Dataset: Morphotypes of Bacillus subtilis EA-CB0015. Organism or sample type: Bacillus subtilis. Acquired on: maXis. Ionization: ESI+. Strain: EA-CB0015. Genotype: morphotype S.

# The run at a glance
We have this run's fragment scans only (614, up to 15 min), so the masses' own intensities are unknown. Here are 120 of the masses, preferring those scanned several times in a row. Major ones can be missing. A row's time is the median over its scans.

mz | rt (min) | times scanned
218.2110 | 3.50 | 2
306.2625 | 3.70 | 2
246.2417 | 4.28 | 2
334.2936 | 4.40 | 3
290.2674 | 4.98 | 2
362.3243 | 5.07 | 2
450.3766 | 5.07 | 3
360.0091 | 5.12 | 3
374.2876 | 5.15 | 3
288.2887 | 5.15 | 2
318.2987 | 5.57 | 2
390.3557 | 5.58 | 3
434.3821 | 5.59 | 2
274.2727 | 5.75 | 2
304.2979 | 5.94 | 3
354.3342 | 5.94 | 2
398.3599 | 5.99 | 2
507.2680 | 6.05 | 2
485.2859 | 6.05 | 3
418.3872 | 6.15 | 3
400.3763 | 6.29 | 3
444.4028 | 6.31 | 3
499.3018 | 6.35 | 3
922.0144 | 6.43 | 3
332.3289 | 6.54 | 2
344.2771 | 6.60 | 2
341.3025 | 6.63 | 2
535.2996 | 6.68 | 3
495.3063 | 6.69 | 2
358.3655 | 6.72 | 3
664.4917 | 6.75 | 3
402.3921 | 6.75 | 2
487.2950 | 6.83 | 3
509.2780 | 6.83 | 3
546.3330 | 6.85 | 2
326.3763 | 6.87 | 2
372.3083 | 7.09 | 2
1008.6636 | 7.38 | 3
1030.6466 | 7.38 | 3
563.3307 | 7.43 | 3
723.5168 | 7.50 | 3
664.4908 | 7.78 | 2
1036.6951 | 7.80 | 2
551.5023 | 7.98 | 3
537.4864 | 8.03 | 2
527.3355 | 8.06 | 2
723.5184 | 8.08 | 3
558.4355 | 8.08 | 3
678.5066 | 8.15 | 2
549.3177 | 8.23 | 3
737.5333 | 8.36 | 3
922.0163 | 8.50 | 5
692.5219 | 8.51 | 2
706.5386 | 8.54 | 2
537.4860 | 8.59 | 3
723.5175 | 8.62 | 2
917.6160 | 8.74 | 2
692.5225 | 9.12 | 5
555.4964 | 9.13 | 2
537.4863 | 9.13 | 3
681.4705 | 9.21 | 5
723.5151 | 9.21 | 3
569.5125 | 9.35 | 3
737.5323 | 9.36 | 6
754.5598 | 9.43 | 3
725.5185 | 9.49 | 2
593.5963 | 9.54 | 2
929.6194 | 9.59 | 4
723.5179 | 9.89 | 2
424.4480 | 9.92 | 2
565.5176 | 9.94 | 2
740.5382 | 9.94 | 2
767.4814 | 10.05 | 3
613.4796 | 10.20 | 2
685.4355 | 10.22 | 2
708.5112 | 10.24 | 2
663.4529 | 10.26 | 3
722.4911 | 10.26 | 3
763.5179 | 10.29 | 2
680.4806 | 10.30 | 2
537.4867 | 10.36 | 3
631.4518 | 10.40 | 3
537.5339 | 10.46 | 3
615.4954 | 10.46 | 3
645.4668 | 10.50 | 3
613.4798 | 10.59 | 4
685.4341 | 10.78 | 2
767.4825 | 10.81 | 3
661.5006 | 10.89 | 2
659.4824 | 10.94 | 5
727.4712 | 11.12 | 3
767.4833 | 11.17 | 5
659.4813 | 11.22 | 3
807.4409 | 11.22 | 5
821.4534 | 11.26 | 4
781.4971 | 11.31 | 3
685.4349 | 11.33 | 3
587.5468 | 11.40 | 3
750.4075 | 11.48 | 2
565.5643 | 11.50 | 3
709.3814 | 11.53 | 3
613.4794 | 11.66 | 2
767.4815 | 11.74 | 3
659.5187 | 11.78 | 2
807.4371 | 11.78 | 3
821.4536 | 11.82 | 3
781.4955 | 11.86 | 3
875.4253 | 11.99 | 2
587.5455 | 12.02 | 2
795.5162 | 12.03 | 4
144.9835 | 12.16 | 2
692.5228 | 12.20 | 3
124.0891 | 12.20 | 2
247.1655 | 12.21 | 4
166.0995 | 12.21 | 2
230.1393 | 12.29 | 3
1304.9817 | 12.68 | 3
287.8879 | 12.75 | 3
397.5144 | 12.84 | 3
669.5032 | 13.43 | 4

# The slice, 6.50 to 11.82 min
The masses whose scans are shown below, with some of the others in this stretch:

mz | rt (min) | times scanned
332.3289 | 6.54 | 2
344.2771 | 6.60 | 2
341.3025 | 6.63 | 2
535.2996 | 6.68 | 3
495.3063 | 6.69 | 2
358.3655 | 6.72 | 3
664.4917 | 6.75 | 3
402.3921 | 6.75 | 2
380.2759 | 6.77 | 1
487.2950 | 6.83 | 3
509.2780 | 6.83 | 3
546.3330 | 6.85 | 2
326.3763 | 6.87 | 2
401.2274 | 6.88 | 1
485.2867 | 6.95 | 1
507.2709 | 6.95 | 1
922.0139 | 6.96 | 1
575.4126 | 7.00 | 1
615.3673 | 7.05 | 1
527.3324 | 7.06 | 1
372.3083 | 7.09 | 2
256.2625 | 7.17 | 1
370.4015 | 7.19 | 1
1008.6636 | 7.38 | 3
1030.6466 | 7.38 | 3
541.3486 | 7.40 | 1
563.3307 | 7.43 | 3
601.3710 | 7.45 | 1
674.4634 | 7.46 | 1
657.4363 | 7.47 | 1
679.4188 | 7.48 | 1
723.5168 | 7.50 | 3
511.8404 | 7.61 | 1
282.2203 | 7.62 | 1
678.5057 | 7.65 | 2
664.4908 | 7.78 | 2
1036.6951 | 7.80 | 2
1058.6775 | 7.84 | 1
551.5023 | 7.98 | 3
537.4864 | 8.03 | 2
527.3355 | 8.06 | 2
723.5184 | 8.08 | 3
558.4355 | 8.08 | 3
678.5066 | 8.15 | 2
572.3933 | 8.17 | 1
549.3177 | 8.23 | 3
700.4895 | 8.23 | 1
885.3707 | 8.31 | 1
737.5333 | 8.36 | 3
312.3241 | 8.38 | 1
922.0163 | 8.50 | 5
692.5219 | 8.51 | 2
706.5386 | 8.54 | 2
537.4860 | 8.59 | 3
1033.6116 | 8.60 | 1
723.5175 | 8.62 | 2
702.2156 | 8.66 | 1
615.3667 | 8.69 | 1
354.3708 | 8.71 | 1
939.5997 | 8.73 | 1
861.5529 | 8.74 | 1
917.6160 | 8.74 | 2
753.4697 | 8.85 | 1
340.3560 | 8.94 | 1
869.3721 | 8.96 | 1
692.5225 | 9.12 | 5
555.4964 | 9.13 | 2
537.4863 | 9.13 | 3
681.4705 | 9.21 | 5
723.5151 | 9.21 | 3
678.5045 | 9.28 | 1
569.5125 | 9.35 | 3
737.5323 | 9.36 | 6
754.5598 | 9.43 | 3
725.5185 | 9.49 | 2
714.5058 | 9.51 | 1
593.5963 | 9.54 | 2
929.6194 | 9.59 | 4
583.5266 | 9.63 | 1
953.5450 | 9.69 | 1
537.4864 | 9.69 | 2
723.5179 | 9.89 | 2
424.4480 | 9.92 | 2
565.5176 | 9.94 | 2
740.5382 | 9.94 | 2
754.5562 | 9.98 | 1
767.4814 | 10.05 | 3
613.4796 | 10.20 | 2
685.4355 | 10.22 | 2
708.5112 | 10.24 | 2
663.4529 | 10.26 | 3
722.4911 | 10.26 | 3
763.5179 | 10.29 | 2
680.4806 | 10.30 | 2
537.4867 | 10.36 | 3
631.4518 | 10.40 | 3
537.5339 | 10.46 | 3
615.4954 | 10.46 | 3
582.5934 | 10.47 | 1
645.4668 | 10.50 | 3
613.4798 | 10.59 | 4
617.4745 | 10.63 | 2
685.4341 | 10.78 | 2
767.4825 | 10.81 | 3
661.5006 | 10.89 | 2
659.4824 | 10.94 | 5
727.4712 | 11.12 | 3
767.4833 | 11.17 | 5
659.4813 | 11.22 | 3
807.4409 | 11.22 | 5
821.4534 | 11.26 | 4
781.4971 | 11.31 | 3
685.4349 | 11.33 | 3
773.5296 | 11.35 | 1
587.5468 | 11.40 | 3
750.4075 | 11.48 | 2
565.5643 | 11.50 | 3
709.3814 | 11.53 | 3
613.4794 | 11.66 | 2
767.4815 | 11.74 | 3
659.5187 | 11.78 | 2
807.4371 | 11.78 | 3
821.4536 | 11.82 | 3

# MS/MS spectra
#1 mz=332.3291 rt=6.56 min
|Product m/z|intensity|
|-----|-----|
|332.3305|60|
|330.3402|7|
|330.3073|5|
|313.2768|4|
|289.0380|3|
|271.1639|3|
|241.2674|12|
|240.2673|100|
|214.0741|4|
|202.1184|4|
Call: [M]+ of C23H42N; a weak lead is Benzyl-dimethyl-tetradecylammonium, CCCCCCCCCCCCCC[N+](C)(C)Cc1ccccc1 or something close to it. This scan alone may not settle the call.
Peak assignments:
332.3305 = C23H42N+ precursor
240.2673 = C16H34N+ (C7H8 lost)

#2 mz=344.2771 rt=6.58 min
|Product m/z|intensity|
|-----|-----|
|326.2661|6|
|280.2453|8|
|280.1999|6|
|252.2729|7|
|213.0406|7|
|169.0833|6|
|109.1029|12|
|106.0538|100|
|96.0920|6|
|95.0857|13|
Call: The ion is C19H38NO4+. Some main peaks are unassigned, so the spectrum may be mixed.

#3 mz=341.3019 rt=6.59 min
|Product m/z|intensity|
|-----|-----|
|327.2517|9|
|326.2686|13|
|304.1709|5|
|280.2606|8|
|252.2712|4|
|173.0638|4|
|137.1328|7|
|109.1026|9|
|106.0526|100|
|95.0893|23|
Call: Best ion formula, uncertain: C21H41O3+. May be an in-source fragment. Some main peaks are unassigned, so the spectrum may be mixed.

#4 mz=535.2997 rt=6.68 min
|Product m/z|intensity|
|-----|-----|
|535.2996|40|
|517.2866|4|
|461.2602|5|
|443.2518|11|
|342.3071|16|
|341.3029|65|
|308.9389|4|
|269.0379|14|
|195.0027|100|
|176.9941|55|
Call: Probably LPG 18:0, C24H49O9P, as [M+Na]+.
Peak assignments:
535.2996 = C24H49NaO9P+ precursor
443.2518 = C21H41NaO6P+ (C3H8O3 lost)
341.3029 = C21H41O3+
195.0027 = C3H9NaO6P+

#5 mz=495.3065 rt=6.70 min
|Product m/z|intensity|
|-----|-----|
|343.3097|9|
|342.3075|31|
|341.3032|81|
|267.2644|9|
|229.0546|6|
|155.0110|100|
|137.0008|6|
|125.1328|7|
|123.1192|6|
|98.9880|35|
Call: Best ion formula, uncertain: C24H48O8P+. Class: Glycerophospholipids.
Peak assignments:
341.3032 = C21H41O3+
155.0110 = C3H8O5P+
137.0008 = C3H6O4P+
125.1328 = C9H17+

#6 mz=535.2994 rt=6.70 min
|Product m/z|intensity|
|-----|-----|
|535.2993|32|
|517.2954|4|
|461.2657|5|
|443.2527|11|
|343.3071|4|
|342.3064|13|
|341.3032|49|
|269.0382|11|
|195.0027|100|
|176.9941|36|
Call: A weak lead: LPG 18:0, C24H49O9P, [M+Na]+. This ion alone may not settle the call.
Peak assignments:
535.2993 = C24H49NaO9P+ precursor
443.2527 = C21H41NaO6P+ (C3H8O3 lost)
341.3032 = C21H41O3+
195.0027 = C3H9NaO6P+

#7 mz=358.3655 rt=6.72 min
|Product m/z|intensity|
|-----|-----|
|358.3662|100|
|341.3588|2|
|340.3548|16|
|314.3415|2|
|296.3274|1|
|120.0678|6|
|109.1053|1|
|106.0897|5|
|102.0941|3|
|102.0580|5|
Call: The ion is C22H48NO2+.

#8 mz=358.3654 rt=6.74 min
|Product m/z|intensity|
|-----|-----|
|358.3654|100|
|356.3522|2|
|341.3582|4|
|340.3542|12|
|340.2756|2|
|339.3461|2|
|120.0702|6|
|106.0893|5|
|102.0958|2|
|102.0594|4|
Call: The ion is C22H48NO2+.

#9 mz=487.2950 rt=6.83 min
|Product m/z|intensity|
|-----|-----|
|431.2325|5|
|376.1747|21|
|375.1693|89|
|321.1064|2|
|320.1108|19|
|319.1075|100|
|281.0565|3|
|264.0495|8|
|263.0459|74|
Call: [M+H]+ of C29H43O4P; best candidate, uncertain: CC(C)(C)c1cc2c(c(C(C)(C)C)c1)OP(=O)(O)Oc1c(cc(C(C)(C)C)cc1C(C)(C)C)C2. This scan alone may not settle the call.
Peak assignments:
431.2325 = C25H36O4P+ (C4H8 lost)
319.1075 = C17H20O4P+
263.0459 = C13H12O4P+
Possible structures for C29H43O4P [M+H]+ (probability):
0.53 CC(C)(C)c1cc2c(c(C(C)(C)C)c1)OP(=O)(O)Oc1c(cc(C(C)(C)C)cc1C(C)(C)C)C2
0.47 not listed

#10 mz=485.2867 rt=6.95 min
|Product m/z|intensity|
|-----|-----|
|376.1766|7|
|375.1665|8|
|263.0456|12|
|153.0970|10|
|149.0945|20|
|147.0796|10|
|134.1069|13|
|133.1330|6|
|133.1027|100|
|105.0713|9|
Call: Likely CCCc1ccc(C2OC(C(O)CO)C3OC(c4ccc(CCC)cc4)OC(CCC)C3O2)cc1 (C29H40O6, [M+H]+).
Peak assignments:
147.0796 = C10H11O+
133.1027 = C10H13+
105.0713 = C8H9+
Possible structures for C29H40O6 [M+H]+ (probability):
0.83 CCCc1ccc(C2OC(C(O)CO)C3OC(c4ccc(CCC)cc4)OC(CCC)C3O2)cc1
0.17 not listed

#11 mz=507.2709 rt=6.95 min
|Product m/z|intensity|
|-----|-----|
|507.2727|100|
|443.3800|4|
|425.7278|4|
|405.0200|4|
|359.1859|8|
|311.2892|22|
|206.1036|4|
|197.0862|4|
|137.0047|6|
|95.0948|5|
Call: Comes out with scan 10, and together they fit one molecule, C29H40O6, as [M+H]+ there and [M+Na]+ here. So this ion is probably C29H40NaO6+.

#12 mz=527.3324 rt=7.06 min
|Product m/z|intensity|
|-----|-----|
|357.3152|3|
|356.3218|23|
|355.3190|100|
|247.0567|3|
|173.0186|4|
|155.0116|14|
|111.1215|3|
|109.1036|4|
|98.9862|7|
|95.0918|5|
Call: Probably LPG 19:0, C25H51O9P, as [M+H]+.
Peak assignments:
355.3190 = C22H43O3+
155.0116 = C3H8O5P+

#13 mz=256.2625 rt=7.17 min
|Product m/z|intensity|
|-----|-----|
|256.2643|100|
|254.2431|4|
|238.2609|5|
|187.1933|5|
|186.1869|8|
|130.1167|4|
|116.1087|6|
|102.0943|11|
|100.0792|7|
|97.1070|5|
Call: Likely formula C16H33NO ([M+H]+, ion C16H34NO+).

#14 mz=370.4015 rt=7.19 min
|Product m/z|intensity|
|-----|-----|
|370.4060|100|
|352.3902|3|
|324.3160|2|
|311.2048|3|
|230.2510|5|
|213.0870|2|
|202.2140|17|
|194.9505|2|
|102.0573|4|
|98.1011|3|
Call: Best ion formula, uncertain: C24H52NO+. This scan alone may not settle the call.

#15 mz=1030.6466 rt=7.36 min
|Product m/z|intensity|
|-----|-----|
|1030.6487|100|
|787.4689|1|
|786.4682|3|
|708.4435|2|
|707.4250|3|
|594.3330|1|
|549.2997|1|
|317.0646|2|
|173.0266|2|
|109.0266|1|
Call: Likely formula C51H89N7O13 ([M+Na]+, ion C51H89N7NaO13+). This scan alone may not settle the call.
Possible structures for C51H89N7O13 [M+Na]+ (probability):
0.12 Surfactin A, CC(C)CCCCCCCC1CC(=O)NC(CCC(=O)O)C(=O)NC(CC(C)C)C(=O)NC(CC(C)C)C(=O)NC(C(C)C)C(=O)NC(CC(=O)O)C(=O)NC(CC(C)C)C(=O)NC(CC(C)C)C(=O)O1
0.03 CCC(C)CCCCCCC1CC(=O)NC(CCC(=O)O)C(=O)NC(CC(C)C)C(=O)NC(CC(C)C)C(=O)NC(C(C)C)C(=O)NC(CC(=O)O)C(=O)NC(CC(C)C)C(=O)NC(CC(C)C)C(=O)O1
0.85 not listed

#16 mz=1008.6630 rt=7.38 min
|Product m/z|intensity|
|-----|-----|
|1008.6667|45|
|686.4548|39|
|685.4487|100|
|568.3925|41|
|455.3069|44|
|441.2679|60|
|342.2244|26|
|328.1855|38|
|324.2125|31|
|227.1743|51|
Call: Appears at about the same time as scan 15, and the two masses fit one molecule, C51H89N7O13, as [M+Na]+ there and [M+H]+ here. Likely Surfactin A, CC(C)CCCCCCCC1CC(=O)NC(CCC(=O)O)C(=O)NC(CC(C)C)C(=O)NC(CC(C)C)C(=O)NC(C(C)C)C(=O)NC(CC(=O)O)C(=O)NC(CC(C)C)C(=O)NC(CC(C)C)C(=O)O1 or a close isomer (C51H89N7O13, [M+H]+). Class: Peptidomimetics.
Possible structures for C51H89N7O13 [M+H]+ (probability):
0.13 Surfactin A, CC(C)CCCCCCCC1CC(=O)NC(CCC(=O)O)C(=O)NC(CC(C)C)C(=O)NC(CC(C)C)C(=O)NC(C(C)C)C(=O)NC(CC(=O)O)C(=O)NC(CC(C)C)C(=O)NC(CC(C)C)C(=O)O1
0.07 CCC(C)CCCCCCC1CC(=O)NC(CCC(=O)O)C(=O)NC(CC(C)C)C(=O)NC(CC(C)C)C(=O)NC(C(C)C)C(=O)NC(CC(=O)O)C(=O)NC(CC(C)C)C(=O)NC(CC(C)C)C(=O)O1
0.05 CCC(C)C1NC(=O)C(CC(C)C)NC(=O)C(CC(=O)O)NC(=O)C(C(C)C)NC(=O)C(CC(C)C)NC(=O)C(CC(C)C)NC(=O)C(CCC(=O)O)NC(=O)CC(CCCCCCCC(C)C)OC1=O
0.75 not listed

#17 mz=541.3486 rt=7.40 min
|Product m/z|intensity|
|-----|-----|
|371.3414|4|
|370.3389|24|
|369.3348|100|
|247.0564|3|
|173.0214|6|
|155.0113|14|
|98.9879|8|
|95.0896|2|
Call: A weak lead: LPG 20:0, C26H53O9P, [M+H]+.
Peak assignments:
369.3348 = C23H45O3+
173.0214 = C3H10O6P+
155.0113 = C3H8O5P+

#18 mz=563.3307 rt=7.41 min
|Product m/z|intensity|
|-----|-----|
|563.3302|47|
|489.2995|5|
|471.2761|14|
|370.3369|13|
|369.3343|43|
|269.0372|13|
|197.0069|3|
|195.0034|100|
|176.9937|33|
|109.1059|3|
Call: Appears at about the same time as scan 17, and together they fit one molecule, C26H53O9P, as [M+H]+ there and [M+Na]+ here. A weak lead: LPG 20:0, C26H53O9P, [M+Na]+.
Peak assignments:
563.3302 = C26H53NaO9P+ precursor
471.2761 = C21H44O9P+ (C5H9Na lost)
369.3343 = C23H45O3+
195.0034 = C3H9NaO6P+

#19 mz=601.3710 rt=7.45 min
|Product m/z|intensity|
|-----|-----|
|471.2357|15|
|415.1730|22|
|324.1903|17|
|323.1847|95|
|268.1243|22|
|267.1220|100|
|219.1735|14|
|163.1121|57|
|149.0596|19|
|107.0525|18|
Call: Likely formula C35H52O8 ([M+H]+, ion C35H53O8+). Class: Benzene and substituted derivatives.
Peak assignments:
471.2357 = C27H35O7+
415.1730 = C23H27O7+
323.1847 = C18H27O5+
267.1220 = C14H19O5+
219.1735 = C15H23O+
163.1121 = C11H15O+
149.0596 = C9H9O2+
Possible structures for C35H52O8 [M+H]+ (probability):
0.12 CC(C)(C)c1cc(CCC(=O)OCC(CO)(CO)COC(=O)CCc2cc(C(C)(C)C)c(O)c(C(C)(C)C)c2)ccc1O (in silico)
0.88 not listed

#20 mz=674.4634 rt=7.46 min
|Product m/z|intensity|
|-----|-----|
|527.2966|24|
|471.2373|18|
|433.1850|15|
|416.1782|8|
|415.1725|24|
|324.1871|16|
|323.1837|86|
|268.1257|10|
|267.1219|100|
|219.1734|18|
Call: Likely CC(C)(C)c1cc(CCC(=O)OCC(CO)(CO)COC(=O)CCc2cc(C(C)(C)C)c(O)c(C(C)(C)C)c2)cc(C(C)(C)C)c1O (C39H60O8, [M+NH4]+). Class: Benzene and substituted derivatives.
Peak assignments:
433.1850 = C23H29O8+
323.1837 = C18H27O5+
267.1219 = C14H19O5+
219.1734 = C15H23O+ (*Cc1cc(C(C)(C)C)c(O)c(C(C)(C)C)c1)
Possible structures for C39H60O8 [M+NH4]+ (probability):
0.74 CC(C)(C)c1cc(CCC(=O)OCC(CO)(CO)COC(=O)CCc2cc(C(C)(C)C)c(O)c(C(C)(C)C)c2)cc(C(C)(C)C)c1O
0.26 not listed

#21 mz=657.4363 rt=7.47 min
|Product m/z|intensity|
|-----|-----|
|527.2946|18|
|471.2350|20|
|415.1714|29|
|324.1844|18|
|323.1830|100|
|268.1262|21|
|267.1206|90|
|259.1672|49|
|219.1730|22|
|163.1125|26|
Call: Comes out with scan 20, and the two masses fit one molecule, C39H60O8, as [M+NH4]+ there and [M+H]+ here. The ion is then C39H61O8+.

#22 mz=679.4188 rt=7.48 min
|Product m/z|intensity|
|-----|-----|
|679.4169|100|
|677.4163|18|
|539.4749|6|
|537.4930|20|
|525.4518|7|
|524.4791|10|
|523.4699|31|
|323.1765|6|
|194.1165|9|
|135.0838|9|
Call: Elutes with scan 20, and together they fit one molecule, C39H60O8, as [M+NH4]+ there and [M+Na]+ here. That would make the ion C39H60NaO8+.

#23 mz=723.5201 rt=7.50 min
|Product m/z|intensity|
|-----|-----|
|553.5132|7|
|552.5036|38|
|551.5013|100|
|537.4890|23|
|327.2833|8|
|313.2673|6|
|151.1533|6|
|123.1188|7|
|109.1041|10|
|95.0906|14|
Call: Best ion formula, uncertain: C38H76O10P+.
Peak assignments:
537.4890 = C34H65O4+

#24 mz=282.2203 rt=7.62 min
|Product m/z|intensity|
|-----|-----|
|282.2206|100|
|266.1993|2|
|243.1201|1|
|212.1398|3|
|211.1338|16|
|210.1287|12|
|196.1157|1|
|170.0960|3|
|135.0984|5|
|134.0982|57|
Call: Likely formula C20H27N ([M+H]+, ion C20H28N+). Class: Benzene and substituted derivatives. This scan alone may not settle the call.
Peak assignments:
282.2206 = C20H28N+ precursor
210.1287 = C15H16N+ (C5H12 lost)
170.0960 = C12H12N+
134.0982 = C9H12N+
Possible structures for C20H27N [M+H]+ (probability):
0.29 N-phenyl-4-(2,4,4-trimethylpentan-2-yl)aniline, CC(C)(C)CC(C)(C)c1ccc(Nc2ccccc2)cc1
0.03 DBDPA, CC(C)(C)c1ccc(Nc2ccc(C(C)(C)C)cc2)cc1
0.68 not listed

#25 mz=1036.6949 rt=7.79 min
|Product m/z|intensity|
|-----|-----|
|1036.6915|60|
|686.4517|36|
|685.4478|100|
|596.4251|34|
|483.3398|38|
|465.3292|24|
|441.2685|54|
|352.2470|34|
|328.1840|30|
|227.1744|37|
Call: Likely formula C53H93N7O13 ([M+H]+, ion C53H94N7O13+).
Possible structures for C53H93N7O13 [M+H]+ (probability):
0.11 Surfactin C, CC(C)CCCCCCCCCC1CC(O)=NC(CCC(=O)O)C(O)=NC(CC(C)C)C(O)=NC(CC(C)C)C(O)=NC(C(C)C)C(O)=NC(CC(=O)O)C(O)=NC(CC(C)C)C(O)=NC(CC(C)C)C(=O)O1
0.11 CCCCCCCCCCCCC1CC(=O)NC(CCC(=O)O)C(=O)NC(CC(C)C)C(=O)NC(CC(C)C)C(=O)NC(C(C)C)C(=O)NC(CC(=O)O)C(=O)NC(CC(C)C)C(=O)NC(CC(C)C)C(=O)O1
0.06 CCC(C)CCCCCCCCC1CC(O)=NC(CCC(=O)O)C(O)=NC(CC(C)C)C(O)=NC(CC(C)C)C(O)=NC(C(C)C)C(O)=NC(CC(=O)O)C(O)=NC(CC(C)C)C(O)=NC(CC(C)C)C(=O)O1
0.04 CC(C)CCCCCCCCCCC1OC(=O)C(CC(C)C)NC(=O)C(CC(C)C)NC(=O)C(CC(=O)O)NC(=O)C(C(C)C)NC(=O)C(CC(C)C)NC(=O)C(CC(C)C)NC(=O)C(CCC(=O)O)NC1=O
0.68 not listed

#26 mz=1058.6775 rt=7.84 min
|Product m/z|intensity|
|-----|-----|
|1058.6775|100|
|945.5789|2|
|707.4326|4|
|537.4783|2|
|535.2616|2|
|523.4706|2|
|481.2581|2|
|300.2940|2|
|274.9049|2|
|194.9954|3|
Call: Comes out with scan 25, and the two masses fit one molecule, C53H93N7O13, as [M+H]+ there and [M+Na]+ here. Likely Surfactin C, CC(C)CCCCCCCCCC1CC(O)=NC(CCC(=O)O)C(O)=NC(CC(C)C)C(O)=NC(CC(C)C)C(O)=NC(C(C)C)C(O)=NC(CC(=O)O)C(O)=NC(CC(C)C)C(O)=NC(CC(C)C)C(=O)O1 or a close isomer (C53H93N7O13, [M+Na]+). Class: Peptidomimetics. This scan alone may not settle the call.

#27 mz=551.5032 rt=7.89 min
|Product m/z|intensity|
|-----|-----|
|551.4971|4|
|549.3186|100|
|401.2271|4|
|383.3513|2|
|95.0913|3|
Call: Best ion formula, uncertain: C35H67O4+. Some main peaks are unassigned, so the spectrum may be mixed.

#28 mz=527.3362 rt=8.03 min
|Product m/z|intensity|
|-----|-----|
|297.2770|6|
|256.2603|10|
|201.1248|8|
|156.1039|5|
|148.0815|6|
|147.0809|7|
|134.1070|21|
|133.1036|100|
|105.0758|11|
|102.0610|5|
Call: Best ion formula, uncertain: C32H47O6+. This scan alone may not settle the call. Some main peaks are unassigned, so the spectrum may be mixed.

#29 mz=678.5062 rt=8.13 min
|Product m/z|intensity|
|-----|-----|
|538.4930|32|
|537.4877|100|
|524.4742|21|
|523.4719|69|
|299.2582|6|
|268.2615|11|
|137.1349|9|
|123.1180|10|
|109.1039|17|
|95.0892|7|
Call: PE 31:0, C36H72NO8P, [M+H]+; phosphatidylethanolamine by its class-specific fragments.
Peak assignments:
537.4877 = C34H65O4+
523.4719 = C33H63O4+
299.2582 = C18H35O3+
123.1180 = C9H15+

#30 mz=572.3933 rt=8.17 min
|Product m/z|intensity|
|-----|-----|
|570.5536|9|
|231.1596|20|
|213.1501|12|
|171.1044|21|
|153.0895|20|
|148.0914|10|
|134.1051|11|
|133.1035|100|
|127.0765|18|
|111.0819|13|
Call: Best ion formula, uncertain: C34H54NO6+. This scan alone may not settle the call. Some main peaks are unassigned, so the spectrum may be mixed.

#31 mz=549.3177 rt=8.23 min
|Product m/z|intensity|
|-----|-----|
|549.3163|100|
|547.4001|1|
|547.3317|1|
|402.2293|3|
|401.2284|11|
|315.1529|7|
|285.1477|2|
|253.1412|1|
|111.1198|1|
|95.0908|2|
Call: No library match. No confident formula.

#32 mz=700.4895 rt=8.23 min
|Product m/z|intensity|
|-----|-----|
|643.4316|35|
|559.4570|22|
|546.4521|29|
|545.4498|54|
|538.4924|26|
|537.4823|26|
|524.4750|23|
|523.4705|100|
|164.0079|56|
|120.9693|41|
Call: Comes out with scan 29, and the two masses fit one molecule, C36H72NO8P, as [M+H]+ there and [M+Na]+ here. That would make the ion C36H72NNaO8P+.
Peak assignments:
643.4316 = C33H65NaO8P+ (C3H7N lost)
164.0079 = C2H8NNaO4P+
120.9693 = C2H2O4P+

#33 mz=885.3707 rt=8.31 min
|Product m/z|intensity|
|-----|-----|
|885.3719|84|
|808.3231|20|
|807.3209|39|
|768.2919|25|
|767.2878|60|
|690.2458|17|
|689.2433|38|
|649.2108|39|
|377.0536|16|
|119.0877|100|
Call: Best ion formula, uncertain: C53H59O8P2+.
Peak assignments:
885.3719 = C53H59O8P2+ precursor
807.3209 = C47H53O8P2+ (C6H6 lost)

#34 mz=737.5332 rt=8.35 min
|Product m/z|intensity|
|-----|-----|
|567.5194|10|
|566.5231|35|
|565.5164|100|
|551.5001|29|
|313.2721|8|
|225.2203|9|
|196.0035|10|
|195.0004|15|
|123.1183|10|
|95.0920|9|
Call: Best ion formula, uncertain: C39H78O10P+.
Peak assignments:
313.2721 = C19H37O3+
225.2203 = C15H29O+
123.1183 = C9H15+

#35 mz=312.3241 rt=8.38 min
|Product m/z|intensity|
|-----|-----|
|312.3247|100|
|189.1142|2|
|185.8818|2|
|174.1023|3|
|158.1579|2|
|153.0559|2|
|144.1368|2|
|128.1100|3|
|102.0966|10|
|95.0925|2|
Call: The ion is C20H42NO+. This scan alone may not settle the call.

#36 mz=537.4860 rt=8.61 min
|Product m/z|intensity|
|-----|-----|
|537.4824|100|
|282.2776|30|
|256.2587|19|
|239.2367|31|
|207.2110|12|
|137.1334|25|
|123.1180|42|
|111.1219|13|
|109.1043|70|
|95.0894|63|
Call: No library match. No confident formula. Low-mass fragments fit 137.1334 C10H17+, 123.1180 C9H15+.

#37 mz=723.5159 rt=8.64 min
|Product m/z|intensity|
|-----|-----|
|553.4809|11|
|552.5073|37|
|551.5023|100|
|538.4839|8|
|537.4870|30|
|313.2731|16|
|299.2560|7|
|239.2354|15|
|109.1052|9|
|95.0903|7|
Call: Best ion formula, uncertain: C38H76O10P+.
Peak assignments:
551.5023 = C35H67O4+
537.4870 = C34H65O4+
313.2731 = C19H37O3+

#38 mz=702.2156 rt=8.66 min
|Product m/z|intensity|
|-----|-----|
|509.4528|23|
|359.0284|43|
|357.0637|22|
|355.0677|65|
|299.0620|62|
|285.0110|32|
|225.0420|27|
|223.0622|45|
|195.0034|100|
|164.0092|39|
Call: Reads as siloxane background ion. This scan alone may not settle the call.

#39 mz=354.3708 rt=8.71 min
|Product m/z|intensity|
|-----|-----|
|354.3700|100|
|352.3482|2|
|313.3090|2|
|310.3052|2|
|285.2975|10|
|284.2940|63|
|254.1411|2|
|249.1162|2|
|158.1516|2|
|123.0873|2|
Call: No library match. Candidate ion formulas, none certain: C23H48NO+ 0.37.

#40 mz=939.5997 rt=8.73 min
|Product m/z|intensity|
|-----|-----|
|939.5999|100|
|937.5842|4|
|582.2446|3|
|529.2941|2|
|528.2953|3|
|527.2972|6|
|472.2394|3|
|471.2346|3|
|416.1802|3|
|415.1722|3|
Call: Best ion formula, uncertain: C56H84NaO10+.
Possible structures for C56H84O10 [M+Na]+ (probability):
0.38 CC(C)(C)c1cc(CCC(=O)OCC(CO)(COC(=O)CCc2cc(C(C)(C)C)c(O)c(C(C)(C)C)c2)COC(=O)CCc2cc(C(C)(C)C)c(O)c(C(C)(C)C)c2)cc(C(C)(C)C)c1O
0.62 not listed

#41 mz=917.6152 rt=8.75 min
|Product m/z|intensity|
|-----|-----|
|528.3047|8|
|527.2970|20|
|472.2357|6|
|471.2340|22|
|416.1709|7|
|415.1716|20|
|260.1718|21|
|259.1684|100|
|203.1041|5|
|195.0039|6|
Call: Likely CC(C)(C)c1cc(CCC(=O)OCC(CO)(COC(=O)CCc2cc(C(C)(C)C)c(O)c(C(C)(C)C)c2)COC(=O)CCc2cc(C(C)(C)C)c(O)c(C(C)(C)C)c2)cc(C(C)(C)C)c1O (C56H84O10, [M+H]+).
Peak assignments:
527.2970 = C31H43O7+
471.2340 = C34H31O2+
415.1716 = C30H23O2+
259.1684 = C17H23O2+
Possible structures for C56H84O10 [M+H]+ (probability):
0.71 CC(C)(C)c1cc(CCC(=O)OCC(CO)(COC(=O)CCc2cc(C(C)(C)C)c(O)c(C(C)(C)C)c2)COC(=O)CCc2cc(C(C)(C)C)c(O)c(C(C)(C)C)c2)cc(C(C)(C)C)c1O
0.29 not listed

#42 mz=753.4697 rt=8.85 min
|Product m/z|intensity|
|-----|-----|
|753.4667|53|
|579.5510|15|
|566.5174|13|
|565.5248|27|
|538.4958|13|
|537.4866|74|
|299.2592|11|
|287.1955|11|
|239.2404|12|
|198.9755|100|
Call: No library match. No confident formula.

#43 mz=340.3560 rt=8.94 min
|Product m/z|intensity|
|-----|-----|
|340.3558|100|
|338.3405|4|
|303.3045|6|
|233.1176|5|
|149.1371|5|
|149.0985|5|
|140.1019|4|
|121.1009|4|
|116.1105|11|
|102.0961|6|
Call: Best ion formula, uncertain: C22H46NO+. This scan alone may not settle the call.

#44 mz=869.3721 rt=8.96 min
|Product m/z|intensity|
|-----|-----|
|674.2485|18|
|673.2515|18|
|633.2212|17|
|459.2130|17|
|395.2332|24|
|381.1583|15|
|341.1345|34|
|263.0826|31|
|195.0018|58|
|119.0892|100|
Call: Likely formula C53H58O7P2 ([M+H]+, ion C53H59O7P2+). This scan alone may not settle the call.
Peak assignments:
395.2332 = C22H36O4P+
381.1583 = C16H31O6P2+
341.1345 = C27H17+
Possible structures for C53H58O7P2 [M+H]+ (probability):
0.11 CC(C)(c1ccccc1)c1ccc(OP2OCC3(CO2)COP(=O)(Oc2ccc(C(C)(C)c4ccccc4)cc2C(C)(C)c2ccccc2)OC3)c(C(C)(C)c2ccccc2)c1 (in silico)
0.89 not listed

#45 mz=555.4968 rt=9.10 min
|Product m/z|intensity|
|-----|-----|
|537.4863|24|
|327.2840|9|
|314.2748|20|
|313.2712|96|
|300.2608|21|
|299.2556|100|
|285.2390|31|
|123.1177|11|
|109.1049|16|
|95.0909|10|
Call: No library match. No confident formula. Mass differences fit H2O to 537.4863. Low-mass fragments fit 123.1177 C9H15+.

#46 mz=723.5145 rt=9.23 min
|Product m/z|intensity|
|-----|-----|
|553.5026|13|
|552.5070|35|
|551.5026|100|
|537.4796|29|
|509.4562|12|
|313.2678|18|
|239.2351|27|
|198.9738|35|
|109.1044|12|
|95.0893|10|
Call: Likely formula C38H75O10P ([M+H]+, ion C38H76O10P+). Class: Glycerophospholipids.
Peak assignments:
551.5026 = C35H67O4+
509.4562 = C32H61O4+

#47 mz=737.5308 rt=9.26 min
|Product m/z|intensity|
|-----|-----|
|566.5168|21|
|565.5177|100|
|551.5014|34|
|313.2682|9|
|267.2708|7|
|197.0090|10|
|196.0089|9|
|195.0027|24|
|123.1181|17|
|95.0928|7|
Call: Likely formula C39H77O10P ([M+H]+, ion C39H78O10P+). Class: Glycerophospholipids.
Peak assignments:
565.5177 = C36H69O4+
267.2708 = C18H35O+
197.0090 = C8H5O6+
123.1181 = C9H15+

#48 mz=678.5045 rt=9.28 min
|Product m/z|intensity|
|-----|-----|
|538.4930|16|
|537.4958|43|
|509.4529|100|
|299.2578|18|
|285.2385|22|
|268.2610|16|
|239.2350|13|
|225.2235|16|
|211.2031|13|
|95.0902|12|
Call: Best ion formula, uncertain: C36H73NO8P+. Class: Glycerophospholipids.
Peak assignments:
299.2578 = C18H35O3+
225.2235 = C15H29O+

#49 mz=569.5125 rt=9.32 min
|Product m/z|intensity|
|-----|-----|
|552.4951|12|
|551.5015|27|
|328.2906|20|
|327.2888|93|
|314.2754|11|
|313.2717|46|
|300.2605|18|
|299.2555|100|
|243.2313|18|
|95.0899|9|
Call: The ion is C35H69O5+. This scan alone may not settle the call.

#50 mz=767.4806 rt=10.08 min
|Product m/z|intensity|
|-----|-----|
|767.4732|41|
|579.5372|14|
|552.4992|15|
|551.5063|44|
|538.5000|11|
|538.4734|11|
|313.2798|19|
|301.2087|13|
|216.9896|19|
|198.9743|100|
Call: Best ion formula, uncertain: C40H73NaO10P+.

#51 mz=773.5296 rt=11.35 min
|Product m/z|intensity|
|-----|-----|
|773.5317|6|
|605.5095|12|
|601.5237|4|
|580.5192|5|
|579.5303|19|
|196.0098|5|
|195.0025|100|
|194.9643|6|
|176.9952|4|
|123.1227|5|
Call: Likely formula C40H79O10P ([M+Na]+, ion C40H79NaO10P+). Class: Glycerophospholipids.
Peak assignments:
773.5317 = C40H79NaO10P+ precursor
195.0025 = C3H9NaO6P+

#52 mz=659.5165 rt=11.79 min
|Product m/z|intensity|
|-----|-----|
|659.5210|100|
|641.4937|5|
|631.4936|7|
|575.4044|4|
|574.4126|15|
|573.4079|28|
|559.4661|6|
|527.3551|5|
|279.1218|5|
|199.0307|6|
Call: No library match. No confident formula.

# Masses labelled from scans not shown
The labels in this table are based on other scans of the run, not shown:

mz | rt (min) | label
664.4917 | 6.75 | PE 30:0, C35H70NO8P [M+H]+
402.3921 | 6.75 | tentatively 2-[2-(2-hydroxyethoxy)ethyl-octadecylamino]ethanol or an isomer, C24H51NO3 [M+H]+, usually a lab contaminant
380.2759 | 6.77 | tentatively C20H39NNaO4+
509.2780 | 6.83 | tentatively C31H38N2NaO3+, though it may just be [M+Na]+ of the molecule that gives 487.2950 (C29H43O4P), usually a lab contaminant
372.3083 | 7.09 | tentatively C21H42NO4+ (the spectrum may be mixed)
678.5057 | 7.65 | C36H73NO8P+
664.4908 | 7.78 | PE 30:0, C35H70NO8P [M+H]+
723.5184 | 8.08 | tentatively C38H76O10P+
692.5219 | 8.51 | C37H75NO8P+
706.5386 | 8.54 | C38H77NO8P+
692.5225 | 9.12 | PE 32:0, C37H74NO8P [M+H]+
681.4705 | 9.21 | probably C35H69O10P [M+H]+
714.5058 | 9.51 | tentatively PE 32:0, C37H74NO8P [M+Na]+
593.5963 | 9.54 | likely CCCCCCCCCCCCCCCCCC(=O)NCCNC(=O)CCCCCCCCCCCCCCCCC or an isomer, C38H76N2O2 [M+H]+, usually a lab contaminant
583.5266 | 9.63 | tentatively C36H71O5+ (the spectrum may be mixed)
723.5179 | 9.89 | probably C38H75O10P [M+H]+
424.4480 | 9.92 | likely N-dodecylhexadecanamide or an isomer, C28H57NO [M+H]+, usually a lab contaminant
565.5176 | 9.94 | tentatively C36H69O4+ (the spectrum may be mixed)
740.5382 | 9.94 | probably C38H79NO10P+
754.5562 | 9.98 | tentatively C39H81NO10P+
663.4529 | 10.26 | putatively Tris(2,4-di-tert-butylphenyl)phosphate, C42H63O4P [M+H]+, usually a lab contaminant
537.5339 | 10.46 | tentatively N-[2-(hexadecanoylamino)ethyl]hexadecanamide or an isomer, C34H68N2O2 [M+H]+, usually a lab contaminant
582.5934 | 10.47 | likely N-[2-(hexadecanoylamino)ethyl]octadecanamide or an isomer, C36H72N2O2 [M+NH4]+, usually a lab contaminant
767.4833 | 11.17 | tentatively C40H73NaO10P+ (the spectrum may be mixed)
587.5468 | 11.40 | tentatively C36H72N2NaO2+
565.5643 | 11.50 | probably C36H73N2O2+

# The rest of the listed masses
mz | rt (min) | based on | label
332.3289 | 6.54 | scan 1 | tentatively Benzyl-dimethyl-tetradecylammonium or an isomer, C23H42N [M]+, usually a lab contaminant
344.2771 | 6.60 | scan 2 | probably C19H38NO4+ (the spectrum may be mixed)
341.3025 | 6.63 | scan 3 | tentatively C21H41O3+ (the spectrum may be mixed)
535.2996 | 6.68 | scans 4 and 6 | likely LPG 18:0, C24H49O9P [M+Na]+
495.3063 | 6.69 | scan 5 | tentatively C24H48O8P+
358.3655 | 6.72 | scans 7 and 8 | probably C22H48NO2+
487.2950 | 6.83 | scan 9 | tentatively CC(C)(C)c1cc2c(c(C(C)(C)C)c1)OP(=O)(O)Oc1c(cc(C(C)(C)C)cc1C(C)(C)C)C2, C29H43O4P [M+H]+, usually a lab contaminant
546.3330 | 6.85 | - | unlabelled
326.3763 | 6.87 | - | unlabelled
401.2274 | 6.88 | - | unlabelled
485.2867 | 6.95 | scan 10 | likely CCCc1ccc(C2OC(C(O)CO)C3OC(c4ccc(CCC)cc4)OC(CCC)C3O2)cc1, C29H40O6 [M+H]+
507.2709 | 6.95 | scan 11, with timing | probably [M+Na]+ of the molecule that gives 485.2867 (C29H40O6)
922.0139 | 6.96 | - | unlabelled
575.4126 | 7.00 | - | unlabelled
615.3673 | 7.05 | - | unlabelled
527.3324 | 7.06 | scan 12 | likely LPG 19:0, C25H51O9P [M+H]+
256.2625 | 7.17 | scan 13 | probably C16H33NO [M+H]+
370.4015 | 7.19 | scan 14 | tentatively C24H52NO+
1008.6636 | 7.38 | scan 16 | likely Surfactin A or an isomer, C51H89N7O13 [M+H]+
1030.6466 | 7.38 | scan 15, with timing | probably [M+Na]+ of the molecule that gives 1008.6636 (likely Surfactin A or an isomer)
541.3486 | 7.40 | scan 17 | tentatively LPG 20:0, C26H53O9P [M+H]+
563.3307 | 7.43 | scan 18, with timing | probably [M+Na]+ of the molecule that gives 541.3486 (tentatively LPG 20:0)
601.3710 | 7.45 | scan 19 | probably C35H52O8 [M+H]+
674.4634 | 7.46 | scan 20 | likely CC(C)(C)c1cc(CCC(=O)OCC(CO)(CO)COC(=O)CCc2cc(C(C)(C)C)c(O)c(C(C)(C)C)c2)cc(C(C)(C)C)c1O, C39H60O8 [M+NH4]+, usually a lab contaminant
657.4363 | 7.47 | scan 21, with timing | probably [M+H]+ of the molecule that gives 674.4634 (C39H60O8), usually a lab contaminant
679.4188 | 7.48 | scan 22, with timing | probably [M+Na]+ of the molecule that gives 674.4634 (C39H60O8), usually a lab contaminant
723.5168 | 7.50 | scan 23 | tentatively C38H76O10P+
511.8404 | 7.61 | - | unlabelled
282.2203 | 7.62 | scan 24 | probably C20H27N [M+H]+
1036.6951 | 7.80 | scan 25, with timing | probably [M+H]+ of the molecule that gives 1058.6775 (likely Surfactin C or an isomer)
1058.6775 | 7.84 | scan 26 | likely Surfactin C or an isomer, C53H93N7O13 [M+Na]+
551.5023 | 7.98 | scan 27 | tentatively C35H67O4+ (the spectrum may be mixed)
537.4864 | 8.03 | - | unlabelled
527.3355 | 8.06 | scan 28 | tentatively C32H47O6+ (the spectrum may be mixed)
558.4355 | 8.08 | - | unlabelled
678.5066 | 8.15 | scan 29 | PE 31:0, C36H72NO8P [M+H]+
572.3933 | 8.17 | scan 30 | tentatively C34H54NO6+ (the spectrum may be mixed)
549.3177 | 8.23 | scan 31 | unlabelled
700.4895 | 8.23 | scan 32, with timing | probably [M+Na]+ of the molecule that gives 678.5066 (PE 31:0)
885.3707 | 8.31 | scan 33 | tentatively C53H59O8P2+
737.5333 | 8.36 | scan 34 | tentatively C39H78O10P+
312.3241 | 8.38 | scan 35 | probably C20H42NO+
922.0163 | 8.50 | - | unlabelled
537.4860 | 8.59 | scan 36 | unlabelled
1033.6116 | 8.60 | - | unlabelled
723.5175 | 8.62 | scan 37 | tentatively C38H76O10P+
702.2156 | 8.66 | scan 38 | probably a siloxane background ion
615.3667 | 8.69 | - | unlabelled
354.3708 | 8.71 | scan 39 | unlabelled
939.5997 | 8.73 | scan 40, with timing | probably [M+Na]+ of the molecule that gives 917.6160 (C56H84O10), usually a lab contaminant
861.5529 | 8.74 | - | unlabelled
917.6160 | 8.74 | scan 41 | likely CC(C)(C)c1cc(CCC(=O)OCC(CO)(COC(=O)CCc2cc(C(C)(C)C)c(O)c(C(C)(C)C)c2)COC(=O)CCc2cc(C(C)(C)C)c(O)c(C(C)(C)C)c2)cc(C(C)(C)C)c1O, C56H84O10 [M+H]+, usually a lab contaminant
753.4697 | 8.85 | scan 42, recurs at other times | unlabelled (perhaps background, or a peak's tail)
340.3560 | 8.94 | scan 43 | tentatively C22H46NO+
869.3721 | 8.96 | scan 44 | probably C53H58O7P2 [M+H]+
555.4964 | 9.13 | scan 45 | unlabelled
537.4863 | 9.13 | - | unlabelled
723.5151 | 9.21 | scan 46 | probably C38H75O10P [M+H]+
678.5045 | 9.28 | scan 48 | tentatively C36H73NO8P+
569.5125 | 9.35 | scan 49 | probably C35H69O5+
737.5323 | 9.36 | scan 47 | probably C39H77O10P [M+H]+
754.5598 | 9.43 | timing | probably [M+NH4]+ of the molecule that gives 737.5323 (C39H77O10P)
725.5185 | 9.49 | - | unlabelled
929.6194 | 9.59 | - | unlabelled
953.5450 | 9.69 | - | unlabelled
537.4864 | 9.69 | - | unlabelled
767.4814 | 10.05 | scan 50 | tentatively C40H73NaO10P+
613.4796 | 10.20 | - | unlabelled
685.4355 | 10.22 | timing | probably [M+Na]+ of the molecule that gives 663.4529 (putatively Tris(2,4-di-tert-butylphenyl)phosphate), usually a lab contaminant
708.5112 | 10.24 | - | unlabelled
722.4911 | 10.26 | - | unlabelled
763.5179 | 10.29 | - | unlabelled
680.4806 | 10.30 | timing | probably [M+NH4]+ of the molecule that gives 663.4529 (putatively Tris(2,4-di-tert-butylphenyl)phosphate), usually a lab contaminant
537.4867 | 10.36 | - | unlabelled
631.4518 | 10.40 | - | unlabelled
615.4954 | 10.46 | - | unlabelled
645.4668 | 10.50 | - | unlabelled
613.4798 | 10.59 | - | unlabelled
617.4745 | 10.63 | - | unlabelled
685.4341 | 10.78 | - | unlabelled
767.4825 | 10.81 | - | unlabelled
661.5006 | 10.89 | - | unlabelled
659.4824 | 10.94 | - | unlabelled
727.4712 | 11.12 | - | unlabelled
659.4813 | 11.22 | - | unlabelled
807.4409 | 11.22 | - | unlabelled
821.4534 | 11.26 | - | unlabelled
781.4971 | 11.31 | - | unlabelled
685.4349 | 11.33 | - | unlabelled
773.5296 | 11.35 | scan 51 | probably C40H79O10P [M+Na]+
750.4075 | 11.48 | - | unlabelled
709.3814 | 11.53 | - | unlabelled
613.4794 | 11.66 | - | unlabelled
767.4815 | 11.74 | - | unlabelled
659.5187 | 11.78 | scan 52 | unlabelled
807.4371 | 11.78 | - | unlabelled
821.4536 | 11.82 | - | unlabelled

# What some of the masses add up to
- At 6.95 min, 2 masses probably come from one molecule, likely CCCc1ccc(C2OC(C(O)CO)C3OC(c4ccc(CCC)cc4)OC(CCC)C3O2)cc1 (C29H40O6): 485.2867 [M+H]+ and 507.2709 [M+Na]+.
- At 7.38 min, 2 masses probably come from one molecule, likely Surfactin A or an isomer (C51H89N7O13): 1008.6636 [M+H]+ and 1030.6466 [M+Na]+.
- At 7.40 min, 2 masses probably come from one molecule, tentatively LPG 20:0 (C26H53O9P): 541.3486 [M+H]+ and 563.3307 [M+Na]+.
- At 7.46 min, 3 masses probably come from one molecule, likely CC(C)(C)c1cc(CCC(=O)OCC(CO)(CO)COC(=O)CCc2cc(C(C)(C)C)c(O)c(C(C)(C)C)c2)cc(C(C)(C)C)c1O (C39H60O8), usually a lab contaminant: 674.4634 [M+NH4]+, 657.4363 [M+H]+ and 679.4188 [M+Na]+.
- At 7.84 min, 2 masses probably come from one molecule, likely Surfactin C or an isomer (C53H93N7O13): 1058.6775 [M+Na]+ and 1036.6951 [M+H]+.
- At 8.15 min, 2 masses probably come from one molecule, PE 31:0 (C36H72NO8P): 678.5066 [M+H]+ and 700.4895 [M+Na]+.
- At 8.74 min, 2 masses probably come from one molecule, likely CC(C)(C)c1cc(CCC(=O)OCC(CO)(COC(=O)CCc2cc(C(C)(C)C)c(O)c(C(C)(C)C)c2)COC(=O)CCc2cc(C(C)(C)C)c(O)c(C(C)(C)C)c2)cc(C(C)(C)C)c1O (C56H84O10), usually a lab contaminant: 917.6160 [M+H]+ and 939.5997 [M+Na]+.
- At 9.36 min, 2 masses probably come from one molecule, C39H77O10P: 737.5323 [M+H]+ and 754.5598 [M+NH4]+.
- At 10.26 min, 3 masses probably come from one molecule, putatively Tris(2,4-di-tert-butylphenyl)phosphate (C42H63O4P), usually a lab contaminant: 663.4529 [M+H]+, 685.4355 [M+Na]+ and 680.4806 [M+NH4]+.